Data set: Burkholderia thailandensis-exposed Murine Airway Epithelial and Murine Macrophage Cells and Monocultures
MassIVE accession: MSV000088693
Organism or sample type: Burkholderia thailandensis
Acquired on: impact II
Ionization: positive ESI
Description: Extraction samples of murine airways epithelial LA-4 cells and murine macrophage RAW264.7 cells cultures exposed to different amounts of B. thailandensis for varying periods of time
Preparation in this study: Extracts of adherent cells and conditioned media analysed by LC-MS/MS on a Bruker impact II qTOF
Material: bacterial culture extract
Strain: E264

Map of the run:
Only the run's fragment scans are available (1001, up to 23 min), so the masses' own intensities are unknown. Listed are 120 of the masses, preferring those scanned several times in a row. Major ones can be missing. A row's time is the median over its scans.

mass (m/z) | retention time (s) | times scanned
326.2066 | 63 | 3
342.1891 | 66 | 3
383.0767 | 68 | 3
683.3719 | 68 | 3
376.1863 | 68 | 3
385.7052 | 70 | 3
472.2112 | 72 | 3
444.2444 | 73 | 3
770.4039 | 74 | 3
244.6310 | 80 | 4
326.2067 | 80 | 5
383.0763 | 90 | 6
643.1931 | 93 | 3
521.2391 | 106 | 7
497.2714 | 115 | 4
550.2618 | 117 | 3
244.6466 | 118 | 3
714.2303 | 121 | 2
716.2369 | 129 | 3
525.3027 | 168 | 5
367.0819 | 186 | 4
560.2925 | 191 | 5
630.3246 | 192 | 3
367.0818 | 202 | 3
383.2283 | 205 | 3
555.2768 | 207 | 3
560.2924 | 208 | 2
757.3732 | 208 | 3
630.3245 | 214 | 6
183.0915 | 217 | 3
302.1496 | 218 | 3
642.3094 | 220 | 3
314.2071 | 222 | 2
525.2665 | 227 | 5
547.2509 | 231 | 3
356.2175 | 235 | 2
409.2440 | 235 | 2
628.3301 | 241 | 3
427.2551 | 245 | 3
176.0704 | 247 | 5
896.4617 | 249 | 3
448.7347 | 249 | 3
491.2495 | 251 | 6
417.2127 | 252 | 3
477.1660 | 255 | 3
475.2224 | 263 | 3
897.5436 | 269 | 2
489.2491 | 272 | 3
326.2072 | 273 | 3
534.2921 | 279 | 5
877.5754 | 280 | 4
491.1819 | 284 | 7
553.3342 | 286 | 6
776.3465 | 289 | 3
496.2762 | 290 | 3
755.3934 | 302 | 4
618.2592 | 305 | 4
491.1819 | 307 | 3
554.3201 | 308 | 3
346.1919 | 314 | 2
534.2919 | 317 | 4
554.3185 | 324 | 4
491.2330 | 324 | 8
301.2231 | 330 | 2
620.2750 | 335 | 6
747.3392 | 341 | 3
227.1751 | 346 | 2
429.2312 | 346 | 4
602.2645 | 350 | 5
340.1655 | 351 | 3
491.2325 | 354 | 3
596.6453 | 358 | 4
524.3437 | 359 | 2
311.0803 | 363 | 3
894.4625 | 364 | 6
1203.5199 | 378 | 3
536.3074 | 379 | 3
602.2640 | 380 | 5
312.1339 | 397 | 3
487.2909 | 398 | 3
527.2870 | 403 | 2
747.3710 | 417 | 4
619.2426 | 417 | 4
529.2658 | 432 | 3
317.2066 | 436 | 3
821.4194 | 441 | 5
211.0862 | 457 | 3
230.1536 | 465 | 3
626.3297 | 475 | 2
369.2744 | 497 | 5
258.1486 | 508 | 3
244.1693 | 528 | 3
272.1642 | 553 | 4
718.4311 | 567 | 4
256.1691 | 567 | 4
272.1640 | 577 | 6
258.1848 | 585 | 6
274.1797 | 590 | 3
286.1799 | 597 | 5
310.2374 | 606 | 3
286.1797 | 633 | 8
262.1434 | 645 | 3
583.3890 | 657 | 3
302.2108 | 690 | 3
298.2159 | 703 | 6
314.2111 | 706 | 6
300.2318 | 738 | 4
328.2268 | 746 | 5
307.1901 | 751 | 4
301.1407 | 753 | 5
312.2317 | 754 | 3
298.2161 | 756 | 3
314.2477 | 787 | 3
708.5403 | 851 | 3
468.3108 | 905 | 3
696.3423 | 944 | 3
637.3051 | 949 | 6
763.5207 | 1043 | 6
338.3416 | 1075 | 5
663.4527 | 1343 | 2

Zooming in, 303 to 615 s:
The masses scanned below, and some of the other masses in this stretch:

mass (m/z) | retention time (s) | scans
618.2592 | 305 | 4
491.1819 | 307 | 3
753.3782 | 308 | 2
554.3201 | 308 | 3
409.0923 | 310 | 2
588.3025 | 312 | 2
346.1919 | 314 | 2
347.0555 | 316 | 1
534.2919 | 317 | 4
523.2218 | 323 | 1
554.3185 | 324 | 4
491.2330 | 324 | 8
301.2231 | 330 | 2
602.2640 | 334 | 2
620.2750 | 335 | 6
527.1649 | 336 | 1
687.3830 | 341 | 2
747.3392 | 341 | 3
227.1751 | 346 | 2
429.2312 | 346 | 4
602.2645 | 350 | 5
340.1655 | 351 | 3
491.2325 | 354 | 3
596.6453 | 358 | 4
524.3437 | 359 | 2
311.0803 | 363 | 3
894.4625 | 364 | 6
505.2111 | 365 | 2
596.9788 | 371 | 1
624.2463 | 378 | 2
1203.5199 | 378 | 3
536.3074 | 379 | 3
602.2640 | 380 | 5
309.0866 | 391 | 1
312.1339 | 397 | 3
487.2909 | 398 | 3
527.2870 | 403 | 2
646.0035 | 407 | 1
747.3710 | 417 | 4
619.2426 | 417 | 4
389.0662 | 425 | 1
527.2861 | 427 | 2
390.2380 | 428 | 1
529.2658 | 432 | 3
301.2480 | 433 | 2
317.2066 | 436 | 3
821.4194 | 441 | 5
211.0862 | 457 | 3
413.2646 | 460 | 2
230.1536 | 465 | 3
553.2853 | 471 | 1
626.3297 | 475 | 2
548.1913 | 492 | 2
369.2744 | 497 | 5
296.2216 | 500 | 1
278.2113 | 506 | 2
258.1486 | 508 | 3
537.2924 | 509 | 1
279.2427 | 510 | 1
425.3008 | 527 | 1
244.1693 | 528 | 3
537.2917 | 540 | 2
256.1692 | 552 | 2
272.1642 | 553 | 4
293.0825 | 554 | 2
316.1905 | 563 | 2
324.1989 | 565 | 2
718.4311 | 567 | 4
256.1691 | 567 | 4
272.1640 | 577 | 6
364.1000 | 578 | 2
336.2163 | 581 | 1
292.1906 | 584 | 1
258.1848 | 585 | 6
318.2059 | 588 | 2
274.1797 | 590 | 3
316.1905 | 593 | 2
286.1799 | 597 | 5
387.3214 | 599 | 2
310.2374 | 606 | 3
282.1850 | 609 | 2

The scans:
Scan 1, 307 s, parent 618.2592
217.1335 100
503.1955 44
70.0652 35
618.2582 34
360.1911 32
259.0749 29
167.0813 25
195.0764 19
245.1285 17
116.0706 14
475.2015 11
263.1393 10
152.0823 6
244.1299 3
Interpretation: C29H40N5O8S+; most likely C29H39N5O8S as [M+H]+. No structure assigned. Likely class: Polypeptides.
Ranked candidates for C29H39N5O8S [M+H]+: CS(=O)CCC(NC(=O)C1CCC(=O)N1)C(=O)N1CCCC1C(=O)NC(Cc1ccccc1)C(=O)N1CCCC1C(=O)O (in silico) (0.12) | none of these (0.88)
Fragment ions: 70.0652 C4H8N+ | 116.0706 C5H10NO2+ | 152.0823 C7H10N3O+ | 167.0813 C8H11N2O2+ | 195.0764 C9H11N2O3+ | 217.1335 C13H17N2O+ | 245.1285 C14H17N2O2+ | 263.1393 C14H19N2O3+ | 475.2015 C23H31N4O5S+ | 503.1955 C24H31N4O6S+ | 618.2582 C29H40N5O8S+ precursor

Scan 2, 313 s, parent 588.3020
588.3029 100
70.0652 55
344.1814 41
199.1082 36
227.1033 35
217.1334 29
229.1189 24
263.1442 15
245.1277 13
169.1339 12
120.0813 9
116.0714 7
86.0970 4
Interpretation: C29H42N5O8+; most likely C29H41N5O8 as [M+H]+. No structure assigned. Likely class: Polypeptides.
Ranked candidates for C29H41N5O8 [M+H]+: CC(C)C(NC(=O)C(CCC(=O)O)NC(=O)C1CCCN1C(=O)C(Cc1ccccc1)NC(=O)C1CCCN1)C(=O)O (in silico) (0.17) | CC(C)C(NC(=O)C(CCC(=O)O)NC(=O)C1CCCN1C(=O)C1CCCN1C(=O)C(N)Cc1ccccc1)C(=O)O (in silico) (0.05) | none of these (0.78)
Fragment ions: 70.0652 C4H8N+ | 86.0970 C5H12N+ | 116.0714 C5H10NO2+ | 120.0813 C8H10N+ | 169.1339 C9H17N2O+ | 199.1082 C9H15N2O3+ | 217.1334 C13H17N2O+ | 227.1033 C10H15N2O4+ | 229.1189 C10H17N2O4+ | 245.1277 C14H17N2O2+ | 344.1814 C15H26N3O6+ | 588.3029 C29H42N5O8+ precursor

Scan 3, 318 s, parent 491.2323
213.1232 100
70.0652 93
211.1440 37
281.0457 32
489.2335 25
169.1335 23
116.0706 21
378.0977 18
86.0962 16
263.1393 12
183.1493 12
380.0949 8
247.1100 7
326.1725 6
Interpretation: C24H35N4O5S+; most likely C24H34N4O5S as [M+H]+. No structure assigned. Likely class: Polypeptides.
Ranked candidates for C24H34N4O5S [M+H]+: CSCCC(N)C(=O)NC(Cc1ccccc1)C(=O)N1CCCC1C(=O)N1CCCC1C(=O)O (in silico) (0.20) | none of these (0.80)
Fragment ions: 70.0652 C4H8N+ | 86.0962 C5H12N+ | 116.0706 C5H10NO2+ | 169.1335 C9H17N2O+ | 183.1493 C10H19N2O+ | 211.1440 C11H19N2O2+ | 213.1232 C10H17N2O3+ | 263.1393 C14H19N2O3+ | 281.0457 C11H11N3O4S+•

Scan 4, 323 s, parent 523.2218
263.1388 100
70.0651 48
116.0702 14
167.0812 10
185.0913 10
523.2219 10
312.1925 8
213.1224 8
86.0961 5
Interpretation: C24H35N4O7S+; most likely C24H34N4O7S as [M+H]+. No structure assigned. Likely class: Carboxylic acids and derivatives.
Ranked candidates for C24H34N4O7S [M+H]+: CSCCC(NC(=O)C(N)CCC(=O)O)C(=O)N1CCCC1C(=O)NC(Cc1ccccc1)C(=O)O (in silico) (0.22) | none of these (0.78)
Fragment ions: 70.0651 C4H8N+ | 86.0961 C5H12N+ | 116.0702 C5H10NO2+ | 167.0812 C8H11N2O2+ | 185.0913 C8H13N2O3+ | 213.1224 C10H17N2O3+ | 263.1388 C14H19N2O3+ | 312.1925 C15H26N3O4+ | 523.2219 C24H35N4O7S+ precursor

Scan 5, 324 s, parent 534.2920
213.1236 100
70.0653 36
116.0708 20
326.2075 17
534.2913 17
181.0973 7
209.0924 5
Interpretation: C26H40N5O7+; most likely C26H39N5O7 as [M+H]+. No structure assigned.
Fragment ions: 70.0653 C4H8N+ | 116.0708 C5H10NO2+ | 181.0973 C9H13N2O2+ | 209.0924 C10H13N2O3+ | 213.1236 C10H17N2O3+ | 326.2075 C16H28N3O4+ | 534.2913 C26H40N5O7+ precursor

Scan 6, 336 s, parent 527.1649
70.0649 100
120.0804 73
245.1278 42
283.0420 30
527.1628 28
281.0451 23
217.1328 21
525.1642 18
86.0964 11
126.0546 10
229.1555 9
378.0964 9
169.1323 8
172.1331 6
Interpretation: Low-mass fragments fit 172.1331 C9H18NO2+, 126.0546 C6H8NO2+, 120.0804 C8H10N+, 86.0964 C5H12N+, 70.0649 C4H8N+. Often a marker: 120.0804 (phenylalanine immonium), 70.0649 (proline immonium); isomers are possible. Formula: undetermined. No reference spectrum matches.

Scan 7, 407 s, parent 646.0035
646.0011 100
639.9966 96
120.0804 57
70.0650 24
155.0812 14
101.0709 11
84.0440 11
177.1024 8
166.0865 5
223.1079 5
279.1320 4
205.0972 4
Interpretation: Low-mass fragments fit 166.0865 C9H12NO2+, 155.0812 C7H11N2O2+, 120.0804 C8H10N+, 101.0709 C4H9N2O+, 84.0440 C4H6NO+, 70.0650 C4H8N+. Often a marker: 120.0804 (phenylalanine immonium), 70.0650 (proline immonium); isomers are possible. Formula: undetermined. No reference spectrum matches.

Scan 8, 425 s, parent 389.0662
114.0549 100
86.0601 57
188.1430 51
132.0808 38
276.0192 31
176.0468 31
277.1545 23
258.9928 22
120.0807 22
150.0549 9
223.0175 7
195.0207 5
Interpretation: C16H19Cl2N2O5+; most likely C16H18Cl2N2O5 as [M+H]+. No structure assigned.
Fragment ions: 86.0601 C4H8NO+ | 114.0549 C5H8NO2+ | 120.0807 C8H10N+ | 132.0808 C9H10N+ | 150.0549 C8H8NO2+ | 176.0468 C7H11ClNO2+ | 188.1430 C13H18N+ | 195.0207 C10H8ClO2+ | 258.9928 C11H9Cl2O3+ | 276.0192 C11H12Cl2NO3+

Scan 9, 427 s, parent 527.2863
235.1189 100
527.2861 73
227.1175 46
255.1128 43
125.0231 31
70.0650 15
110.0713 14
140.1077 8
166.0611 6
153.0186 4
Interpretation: Low-mass fragments fit 125.0231 C6H5O3+, 110.0713 C5H8N3+, 70.0650 C4H8N+. Often a marker: 70.0650 (proline immonium); isomers are possible. Formula: undetermined. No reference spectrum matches.

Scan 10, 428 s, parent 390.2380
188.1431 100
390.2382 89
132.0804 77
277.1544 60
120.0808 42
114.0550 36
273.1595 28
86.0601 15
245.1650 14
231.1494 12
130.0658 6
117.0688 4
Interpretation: Candidate ion formulas, none certain: C21H32N3O4+ 0.86. If right, neutral C21H31N3O4, [M+H]+. If C21H32N3O4+: peaks explained: 277.1544 C15H21N2O3+, 273.1595 C16H21N2O2+, 245.1650 C15H21N2O+, 231.1494 C14H19N2O+, 188.1431 C13H18N+, 132.0804 C9H10N+, 130.0658 C9H8N+, 120.0808 C8H10N+, 114.0550 C5H8NO2+, 86.0601 C4H8NO+. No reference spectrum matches.

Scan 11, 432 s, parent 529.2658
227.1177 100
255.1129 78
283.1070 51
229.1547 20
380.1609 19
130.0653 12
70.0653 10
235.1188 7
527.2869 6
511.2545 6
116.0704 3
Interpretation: Best ion formula, uncertain: C27H37N4O7+. This ion alone may not settle the call.
Fragment ions: 70.0653 C4H8N+ | 130.0653 C9H8N+ | 227.1177 C14H15N2O+ | 229.1547 C11H21N2O3+ | 235.1188 C11H15N4O2+ | 255.1129 C15H15N2O2+ | 283.1070 C16H15N2O3+ | 380.1609 C21H22N3O4+ | 511.2545 C27H35N4O6+ (H2O lost)

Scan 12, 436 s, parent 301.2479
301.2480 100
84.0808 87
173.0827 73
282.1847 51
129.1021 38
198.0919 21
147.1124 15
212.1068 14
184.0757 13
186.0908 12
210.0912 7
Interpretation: Likely Lys-C10:0, CCCCCCCCCC(=O)NC(CCCCN)C(=O)O or a close isomer (C16H32N2O3, [M+H]+).

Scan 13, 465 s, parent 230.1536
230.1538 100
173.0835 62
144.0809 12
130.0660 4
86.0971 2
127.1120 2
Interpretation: C15H20NO+; most likely C15H19NO as [M+H]+. No structure assigned. Likely class: Quinolines and derivatives.
Ranked candidates for C15H19NO [M+H]+: 2,2-dimethyl-1-(2-methylquinolin-4-yl)propan-1-ol, Cc1cc(C(O)C(C)(C)C)c2ccccc2n1 (0.09) | 3-Methyl-2-pentyl-1H-quinolin-4-one, CCCCCc1[nH]c2ccccc2c(=O)c1C (0.06) | 2-methyl-3-pentyl-1H-quinolin-4-one, CCCCCc1c(C)[nH]c2ccccc2c1=O (0.03) | none of these (0.82)
Fragment ions: 130.0660 C9H8N+ | 144.0809 C10H10N+ (C5H10O lost) | 173.0835 C11H11NO+• | 230.1538 C15H20NO+ precursor

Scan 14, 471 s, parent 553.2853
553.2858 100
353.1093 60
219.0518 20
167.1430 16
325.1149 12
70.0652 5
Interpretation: Low-mass fragments fit 167.1430 C11H19O+, 70.0652 C4H8N+. Formula: undetermined. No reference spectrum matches.

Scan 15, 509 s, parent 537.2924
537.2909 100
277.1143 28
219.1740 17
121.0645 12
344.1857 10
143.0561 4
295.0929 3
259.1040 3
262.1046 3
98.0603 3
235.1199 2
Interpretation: Low-mass fragments fit 121.0645 C8H9O+, 98.0603 C5H8NO+. Formula: undetermined. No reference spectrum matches.

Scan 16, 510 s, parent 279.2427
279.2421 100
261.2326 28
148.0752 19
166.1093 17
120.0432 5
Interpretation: Best ion formula, uncertain: C17H31N2O+. A better scan would help confirm this.
Fragment ions: 148.0752 C9H10NO+ | 166.1093 C9H14N2O+• | 261.2326 C17H29N2+ (H2O lost) | 279.2421 C17H31N2O+ precursor

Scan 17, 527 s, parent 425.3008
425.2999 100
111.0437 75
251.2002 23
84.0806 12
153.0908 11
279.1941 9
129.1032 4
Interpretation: Best ion formula, uncertain: C23H41N2O5+.
Fragment ions: 84.0806 C5H10N+ | 111.0437 C6H7O2+ | 129.1032 C6H13N2O+ | 153.0908 C9H13O2+ | 251.2002 C16H27O2+ | 425.2999 C23H41N2O5+ precursor

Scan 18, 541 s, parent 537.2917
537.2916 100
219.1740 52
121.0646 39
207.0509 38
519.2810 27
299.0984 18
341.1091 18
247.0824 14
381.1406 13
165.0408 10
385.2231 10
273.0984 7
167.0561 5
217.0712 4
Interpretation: C26H41N4O8+; most likely C26H40N4O8 as [M+H]+. No structure assigned.
Fragment ions: 121.0646 C8H9O+ | 165.0408 C6H5N4O2+ | 167.0561 C6H7N4O2+ | 219.1740 C15H23O+ | 247.0824 C11H11N4O3+ | 273.0984 C13H13N4O3+ | 299.0984 C11H15N4O6+ | 341.1091 C13H17N4O7+ | 381.1406 C16H21N4O7+ | 519.2810 C26H39N4O7+ (H2O lost) | 537.2916 C26H41N4O8+ precursor

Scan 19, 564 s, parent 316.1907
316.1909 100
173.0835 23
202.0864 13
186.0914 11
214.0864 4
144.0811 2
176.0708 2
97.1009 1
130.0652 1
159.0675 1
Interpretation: C19H26NO3+; most likely C19H25NO3 as [M+H]+. No structure assigned. Likely class: Quinolines and derivatives.
Fragment ions: 97.1009 C7H13+ | 130.0652 C9H8N+ | 144.0811 C10H10N+ | 173.0835 C11H11NO+• | 176.0708 C10H10NO2+ | 186.0914 C12H12NO+ | 202.0864 C12H12NO2+ | 214.0864 C13H12NO2+ | 316.1909 C19H26NO3+ precursor

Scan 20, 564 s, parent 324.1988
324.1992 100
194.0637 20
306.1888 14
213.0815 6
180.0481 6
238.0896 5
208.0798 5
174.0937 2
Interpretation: Level 4: C18H29NO2S | [M+H]+.
Fragment ions: 180.0481 C9H10NOS+ | 194.0637 C10H12NOS+ | 208.0798 C11H14NOS+ | 213.0815 C10H15NO2S+• | 238.0896 C12H16NO2S+ (C6H14 lost) | 306.1888 C18H28NOS+ (H2O lost) | 324.1992 C18H30NO2S+ precursor

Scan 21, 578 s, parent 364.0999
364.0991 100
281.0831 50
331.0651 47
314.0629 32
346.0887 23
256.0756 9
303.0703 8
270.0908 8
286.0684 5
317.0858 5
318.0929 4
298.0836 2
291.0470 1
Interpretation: C21H18NO3S+; most likely C21H17NO3S as [M+H]+. No structure assigned.
Fragment ions: 256.0756 C18H10NO+ | 270.0908 C19H12NO+ (C2H6O2S lost) | 281.0831 C20H11NO+• | 286.0684 C19H12NS+ (C2H6O3 lost) | 314.0629 C20H12NOS+ | 346.0887 C21H16NO2S+ (H2O lost) | 364.0991 C21H18NO3S+ precursor

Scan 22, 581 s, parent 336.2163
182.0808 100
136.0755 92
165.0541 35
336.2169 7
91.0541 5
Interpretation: [M+H]+ of C19H29NO4, probably C10:0 N-Acyl Tyrosine, CCCCCCCCCC(=O)NC(Cc1ccc(O)cc1)C(=O)O. Likely class: Carboxylic acids and derivatives.
Ranked candidates for C19H29NO4 [M+H]+: C10:0 N-Acyl Tyrosine, CCCCCCCCCC(=O)NC(Cc1ccc(O)cc1)C(=O)O (0.75) | none of these (0.25)
Fragment ions: 91.0541 C7H7+ benzyl/tropylium | 136.0755 C8H10NO+ tyrosine immonium | 165.0541 C9H9O3+ (*C(Cc1ccc(O)cc1)C(=O)O) | 182.0808 C9H12NO3+ (*NC(Cc1ccc(O)cc1)C(=O)O) | 336.2169 C19H30NO4+ precursor

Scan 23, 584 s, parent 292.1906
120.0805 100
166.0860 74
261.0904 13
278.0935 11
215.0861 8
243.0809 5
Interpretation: Tentatively Phe-C8:0, CCCCCCCC(=O)NC(Cc1ccccc1)C(=O)O (C17H25NO3, [M+H]+).
Ranked candidates for C17H25NO3 [M+H]+: Phe-C8:0, CCCCCCCC(=O)NC(Cc1ccccc1)C(=O)O (0.67) | none of these (0.33)
Fragment ions: 120.0805 C8H10N+ | 166.0860 C9H12NO2+

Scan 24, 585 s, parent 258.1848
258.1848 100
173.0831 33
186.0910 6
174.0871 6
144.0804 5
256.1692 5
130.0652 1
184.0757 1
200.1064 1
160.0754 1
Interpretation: [M+H]+ of C17H23NO, probably HMHQ, CCCCCCCc1[nH]c2ccccc2c(=O)c1C.
Ranked candidates for C17H23NO [M+H]+: HMHQ, CCCCCCCc1[nH]c2ccccc2c(=O)c1C (0.83) | none of these (0.17)
Fragment ions: 144.0804 C10H10N+ | 173.0831 C11H11NO+• | 186.0910 C12H12NO+ (*CCc1[nH]c2ccccc2c(=O)c1C) | 258.1848 C17H24NO+ precursor

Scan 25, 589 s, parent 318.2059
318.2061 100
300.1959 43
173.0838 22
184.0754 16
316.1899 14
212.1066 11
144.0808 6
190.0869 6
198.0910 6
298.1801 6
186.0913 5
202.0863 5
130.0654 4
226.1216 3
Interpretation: The ion is best explained as C19H28NO3+.
Fragment ions: 130.0654 C9H8N+ | 144.0808 C10H10N+ | 173.0838 C11H11NO+• | 186.0913 C12H12NO+ | 190.0869 C11H12NO2+ | 202.0863 C12H12NO2+ | 300.1959 C19H26NO2+ (H2O lost) | 318.2061 C19H28NO3+ precursor

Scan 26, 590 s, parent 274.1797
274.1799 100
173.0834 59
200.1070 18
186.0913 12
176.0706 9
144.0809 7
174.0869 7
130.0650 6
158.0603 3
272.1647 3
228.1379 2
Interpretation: Level 3: related to the [M+H]+ ion of HMHQ, CCCCCCCc1nc2ccccc2c(O)c1C, with +O (+15.9949 Da). Likely C17H23NO2, observed as [M+H]+. Most simply an extra oxygen (hydroxylated or oxidized form), position undetermined. The scaffold is a hypothesis.
Fragment ions: 130.0650 C9H8N+ | 144.0809 C10H10N+ | 173.0834 C11H11NO+• | 176.0706 C10H10NO2+ (C7H14 lost) | 186.0913 C12H12NO+ (C5H12O lost) | 200.1070 C13H14NO+ (C4H10O lost) | 274.1799 C17H24NO2+ precursor

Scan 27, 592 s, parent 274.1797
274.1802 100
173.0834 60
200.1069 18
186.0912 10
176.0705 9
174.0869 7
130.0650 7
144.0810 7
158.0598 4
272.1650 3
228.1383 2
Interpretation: Level 3: related to the [M+H]+ ion of HMHQ, CCCCCCCc1nc2ccccc2c(O)c1C, with +O (+15.9949 Da). So [M+H]+ of C17H23NO2. Likely change: an extra oxygen (hydroxylated or oxidized form). The link is tentative.
Fragment ions: 130.0650 C9H8N+ | 144.0810 C10H10N+ | 173.0834 C11H11NO+• | 176.0705 C10H10NO2+ (C7H14 lost) | 186.0912 C12H12NO+ (C5H12O lost) | 200.1069 C13H14NO+ (C4H10O lost) | 274.1802 C17H24NO2+ precursor

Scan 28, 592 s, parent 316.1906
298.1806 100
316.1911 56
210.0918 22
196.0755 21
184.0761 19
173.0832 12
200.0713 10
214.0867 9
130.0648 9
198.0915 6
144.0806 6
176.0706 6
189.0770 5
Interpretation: C19H26NO3+; most likely C19H25NO3 as [M+H]+. No structure assigned.
Fragment ions: 130.0648 C9H8N+ | 144.0806 C10H10N+ | 173.0832 C11H11NO+• | 176.0706 C10H10NO2+ | 184.0761 C12H10NO+ | 198.0915 C13H12NO+ | 200.0713 C12H10NO2+ | 214.0867 C13H12NO2+ | 298.1806 C19H24NO2+ (H2O lost) | 316.1911 C19H26NO3+ precursor

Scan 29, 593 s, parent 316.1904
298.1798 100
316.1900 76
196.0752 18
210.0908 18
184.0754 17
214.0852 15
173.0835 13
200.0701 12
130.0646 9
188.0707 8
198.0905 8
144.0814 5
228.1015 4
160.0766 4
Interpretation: C19H26NO3+; most likely C19H25NO3 as [M+H]+. No structure assigned.
Fragment ions: 130.0646 C9H8N+ | 144.0814 C10H10N+ | 160.0766 C10H10NO+ | 173.0835 C11H11NO+• | 184.0754 C12H10NO+ | 188.0707 C11H10NO2+ | 198.0905 C13H12NO+ | 200.0701 C12H10NO2+ | 228.1015 C14H14NO2+ (C5H12O lost) | 298.1798 C19H24NO2+ (H2O lost) | 316.1900 C19H26NO3+ precursor

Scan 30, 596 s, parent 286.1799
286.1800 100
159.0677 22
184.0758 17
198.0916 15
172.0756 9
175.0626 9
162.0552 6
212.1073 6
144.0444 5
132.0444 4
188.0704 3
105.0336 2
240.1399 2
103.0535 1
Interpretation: C18H23NO2, [M+H]+: CCCCCC=CCc1c(C)c(O)c2ccccc2[n+]1[O-] or an isomer (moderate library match).
Fragment ions: 103.0535 C8H7+ | 132.0444 C8H6NO+ | 144.0444 C9H6NO+ | 159.0677 C10H9NO+• | 162.0552 C9H8NO2+ | 172.0756 C11H10NO+ | 175.0626 C10H9NO2+• | 184.0758 C12H10NO+ | 188.0704 C11H10NO2+ (C7H14 lost) | 198.0916 C13H12NO+ (C5H12O lost) | 212.1073 C14H14NO+ (C4H10O lost) | 286.1800 C18H24NO2+ precursor

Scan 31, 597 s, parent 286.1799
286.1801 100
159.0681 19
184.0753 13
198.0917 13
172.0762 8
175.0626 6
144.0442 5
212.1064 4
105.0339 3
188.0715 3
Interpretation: C18H24NO2+ fits the precursor's mass; [M+H]+ of C18H23NO2. Structure not assigned.
Fragment ions: 105.0339 C7H5O+ | 144.0442 C9H6NO+ | 159.0681 C10H9NO+• | 172.0762 C11H10NO+ | 175.0626 C10H9NO2+• | 184.0753 C12H10NO+ | 188.0715 C11H10NO2+ (C7H14 lost) | 198.0917 C13H12NO+ (C5H12O lost) | 212.1064 C14H14NO+ (C4H10O lost) | 286.1801 C18H24NO2+ precursor

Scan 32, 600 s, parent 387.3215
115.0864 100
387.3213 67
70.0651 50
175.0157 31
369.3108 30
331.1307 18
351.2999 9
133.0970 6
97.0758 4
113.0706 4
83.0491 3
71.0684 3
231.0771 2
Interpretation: [M+H]+ of C21H42N2O4; a weak lead is 3-hydroxyhexadecanoyl ornithine, CCCCCCCCCCCCCC(O)CC(=O)NC(CCCN)C(=O)O or something close to it.
Fragment ions: 70.0651 C4H8N+ | 97.0758 C5H9N2+ | 115.0864 C5H11N2O+ | 133.0970 C5H13N2O2+ | 351.2999 C21H39N2O2+ (2 H2O lost) | 369.3108 C21H41N2O3+ (H2O lost) | 387.3213 C21H43N2O4+ precursor

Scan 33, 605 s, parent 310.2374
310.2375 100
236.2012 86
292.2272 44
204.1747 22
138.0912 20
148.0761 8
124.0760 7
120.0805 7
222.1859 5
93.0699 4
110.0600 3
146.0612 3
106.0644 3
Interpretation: Composition C18H32NO3+; not identified further.
Fragment ions: 93.0699 C7H9+ | 120.0805 C8H10N+ | 124.0760 C7H10NO+ | 138.0912 C8H12NO+ | 148.0761 C9H10NO+ | 204.1747 C14H22N+ | 222.1859 C14H24NO+ (C4H8O2 lost) | 236.2012 C15H26NO+ (C3H6O2 lost) | 292.2272 C18H30NO2+ (H2O lost) | 310.2375 C18H32NO3+ precursor

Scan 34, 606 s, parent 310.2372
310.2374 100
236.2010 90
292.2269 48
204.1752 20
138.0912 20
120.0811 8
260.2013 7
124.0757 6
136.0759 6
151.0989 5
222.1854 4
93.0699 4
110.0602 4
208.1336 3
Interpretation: Composition C18H32NO3+; not identified further.
Fragment ions: 93.0699 C7H9+ | 110.0602 C6H8NO+ | 120.0811 C8H10N+ | 124.0757 C7H10NO+ | 136.0759 C8H10NO+ | 138.0912 C8H12NO+ | 204.1752 C14H22N+ | 222.1854 C14H24NO+ (C4H8O2 lost) | 236.2010 C15H26NO+ (C3H6O2 lost) | 260.2013 C17H26NO+ | 292.2269 C18H30NO2+ (H2O lost) | 310.2374 C18H32NO3+ precursor

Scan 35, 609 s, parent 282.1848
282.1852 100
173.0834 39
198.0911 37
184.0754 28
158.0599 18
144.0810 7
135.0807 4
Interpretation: Best formula C19H23NO as [M+H]+; not identified further.
Fragment ions: 135.0807 C9H11O+ | 144.0810 C10H10N+ | 158.0599 C10H8NO+ | 173.0834 C11H11NO+• | 184.0754 C12H10NO+ (C7H14 lost) | 198.0911 C13H12NO+ (C6H12 lost) | 282.1852 C19H24NO+ precursor

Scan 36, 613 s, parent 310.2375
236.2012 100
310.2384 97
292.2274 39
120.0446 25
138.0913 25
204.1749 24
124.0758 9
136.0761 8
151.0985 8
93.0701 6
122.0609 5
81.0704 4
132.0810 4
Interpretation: Composition C18H32NO3+; not identified further.
Fragment ions: 81.0704 C6H9+ | 93.0701 C7H9+ | 120.0446 C7H6NO+ | 122.0609 C7H8NO+ | 124.0758 C7H10NO+ | 132.0810 C9H10N+ | 136.0761 C8H10NO+ | 138.0913 C8H12NO+ | 204.1749 C14H22N+ | 236.2012 C15H26NO+ (C3H6O2 lost) | 292.2274 C18H30NO2+ (H2O lost) | 310.2384 C18H32NO3+ precursor

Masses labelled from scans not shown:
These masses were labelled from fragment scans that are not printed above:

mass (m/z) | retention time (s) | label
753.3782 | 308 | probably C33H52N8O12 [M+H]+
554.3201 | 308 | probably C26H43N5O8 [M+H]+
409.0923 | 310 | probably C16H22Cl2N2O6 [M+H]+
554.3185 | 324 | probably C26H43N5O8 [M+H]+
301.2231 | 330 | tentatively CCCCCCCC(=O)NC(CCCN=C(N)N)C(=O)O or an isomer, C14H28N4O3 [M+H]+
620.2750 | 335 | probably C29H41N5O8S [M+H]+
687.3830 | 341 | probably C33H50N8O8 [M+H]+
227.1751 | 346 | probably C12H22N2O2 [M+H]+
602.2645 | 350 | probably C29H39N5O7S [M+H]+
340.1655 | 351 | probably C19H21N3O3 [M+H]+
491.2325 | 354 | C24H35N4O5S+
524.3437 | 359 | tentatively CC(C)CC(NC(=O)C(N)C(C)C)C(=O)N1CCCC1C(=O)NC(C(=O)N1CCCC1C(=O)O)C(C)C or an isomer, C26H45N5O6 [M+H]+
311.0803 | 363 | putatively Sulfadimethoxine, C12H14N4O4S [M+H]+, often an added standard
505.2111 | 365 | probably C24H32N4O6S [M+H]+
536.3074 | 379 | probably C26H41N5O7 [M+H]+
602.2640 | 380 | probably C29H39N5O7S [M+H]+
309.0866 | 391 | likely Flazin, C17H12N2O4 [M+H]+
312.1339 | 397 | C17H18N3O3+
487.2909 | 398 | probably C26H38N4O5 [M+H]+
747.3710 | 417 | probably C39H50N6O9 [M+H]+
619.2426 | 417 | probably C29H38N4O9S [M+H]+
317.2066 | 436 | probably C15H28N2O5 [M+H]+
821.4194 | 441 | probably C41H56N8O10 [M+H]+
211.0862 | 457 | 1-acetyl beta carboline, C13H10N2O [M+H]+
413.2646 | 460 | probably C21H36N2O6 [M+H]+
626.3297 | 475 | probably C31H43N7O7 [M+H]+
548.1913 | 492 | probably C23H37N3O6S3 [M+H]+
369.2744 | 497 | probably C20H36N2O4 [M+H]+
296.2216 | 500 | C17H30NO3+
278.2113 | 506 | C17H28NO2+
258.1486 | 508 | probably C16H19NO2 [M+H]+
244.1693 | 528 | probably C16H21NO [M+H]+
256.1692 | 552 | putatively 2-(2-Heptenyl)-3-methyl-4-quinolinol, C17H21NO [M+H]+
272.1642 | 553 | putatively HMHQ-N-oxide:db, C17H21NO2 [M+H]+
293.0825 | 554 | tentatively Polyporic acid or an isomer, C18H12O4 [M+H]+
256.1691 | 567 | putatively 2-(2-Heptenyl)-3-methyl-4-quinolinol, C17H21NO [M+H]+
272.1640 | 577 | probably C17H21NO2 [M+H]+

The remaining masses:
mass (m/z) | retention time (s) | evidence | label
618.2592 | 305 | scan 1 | probably C29H39N5O8S [M+H]+
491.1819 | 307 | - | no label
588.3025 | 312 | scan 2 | probably C29H41N5O8 [M+H]+
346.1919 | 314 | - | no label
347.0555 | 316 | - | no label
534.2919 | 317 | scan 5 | probably C26H39N5O7 [M+H]+
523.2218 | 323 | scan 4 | probably C24H34N4O7S [M+H]+
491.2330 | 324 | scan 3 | probably C24H34N4O5S [M+H]+
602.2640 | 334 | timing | probably [M+H-H2O]+ of the molecule that gives 620.2750 (C29H41N5O8S)
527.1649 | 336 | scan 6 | no label
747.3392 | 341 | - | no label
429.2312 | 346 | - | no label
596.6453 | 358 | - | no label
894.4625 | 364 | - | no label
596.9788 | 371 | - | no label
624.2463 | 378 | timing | probably [M+Na]+ of the molecule that gives 602.2640 (C29H39N5O7S)
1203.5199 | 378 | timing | probably [2M+H]+ of the molecule that gives 602.2640 (C29H39N5O7S)
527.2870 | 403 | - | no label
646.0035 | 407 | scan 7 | no label
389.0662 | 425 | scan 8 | probably C16H18Cl2N2O5 [M+H]+
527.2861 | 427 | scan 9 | no label
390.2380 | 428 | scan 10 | no label
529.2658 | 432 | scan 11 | tentatively C27H37N4O7+
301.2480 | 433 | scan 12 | likely Lys-C10:0 or an isomer, C16H32N2O3 [M+H]+
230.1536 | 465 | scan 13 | probably C15H19NO [M+H]+
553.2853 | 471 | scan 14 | no label
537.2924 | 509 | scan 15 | no label
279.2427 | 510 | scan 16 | tentatively C17H31N2O+
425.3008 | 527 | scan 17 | tentatively C23H41N2O5+
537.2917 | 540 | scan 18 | probably C26H40N4O8 [M+H]+
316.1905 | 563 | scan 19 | probably C19H25NO3 [M+H]+
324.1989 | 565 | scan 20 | probably C18H29NO2S [M+H]+
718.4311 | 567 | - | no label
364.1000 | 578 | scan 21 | probably C21H17NO3S [M+H]+
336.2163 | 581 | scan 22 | likely C10:0 N-Acyl Tyrosine, C19H29NO4 [M+H]+
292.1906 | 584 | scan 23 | tentatively Phe-C8:0, C17H25NO3 [M+H]+
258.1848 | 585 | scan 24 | likely HMHQ, C17H23NO [M+H]+
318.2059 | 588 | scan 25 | C19H28NO3+
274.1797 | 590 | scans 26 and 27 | probably C17H23NO2 [M+H]+
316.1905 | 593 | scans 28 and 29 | probably C19H25NO3 [M+H]+
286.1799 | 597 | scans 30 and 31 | tentatively CCCCCC=CCc1c(C)c(O)c2ccccc2[n+]1[O-] or an isomer, C18H23NO2 [M+H]+
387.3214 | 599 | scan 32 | tentatively 3-hydroxyhexadecanoyl ornithine or an isomer, C21H42N2O4 [M+H]+
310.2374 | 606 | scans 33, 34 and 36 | C18H32NO3+
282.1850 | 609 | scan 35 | probably C19H23NO [M+H]+

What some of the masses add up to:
- At 335 s, 2 masses probably come from one molecule, C29H41N5O8S: 620.2750 [M+H]+ and 602.2640 [M+H-H2O]+.
- At 380 s, 3 masses probably come from one molecule, C29H39N5O7S: 602.2640 [M+H]+, 624.2463 [M+Na]+ and 1203.5199 [2M+H]+.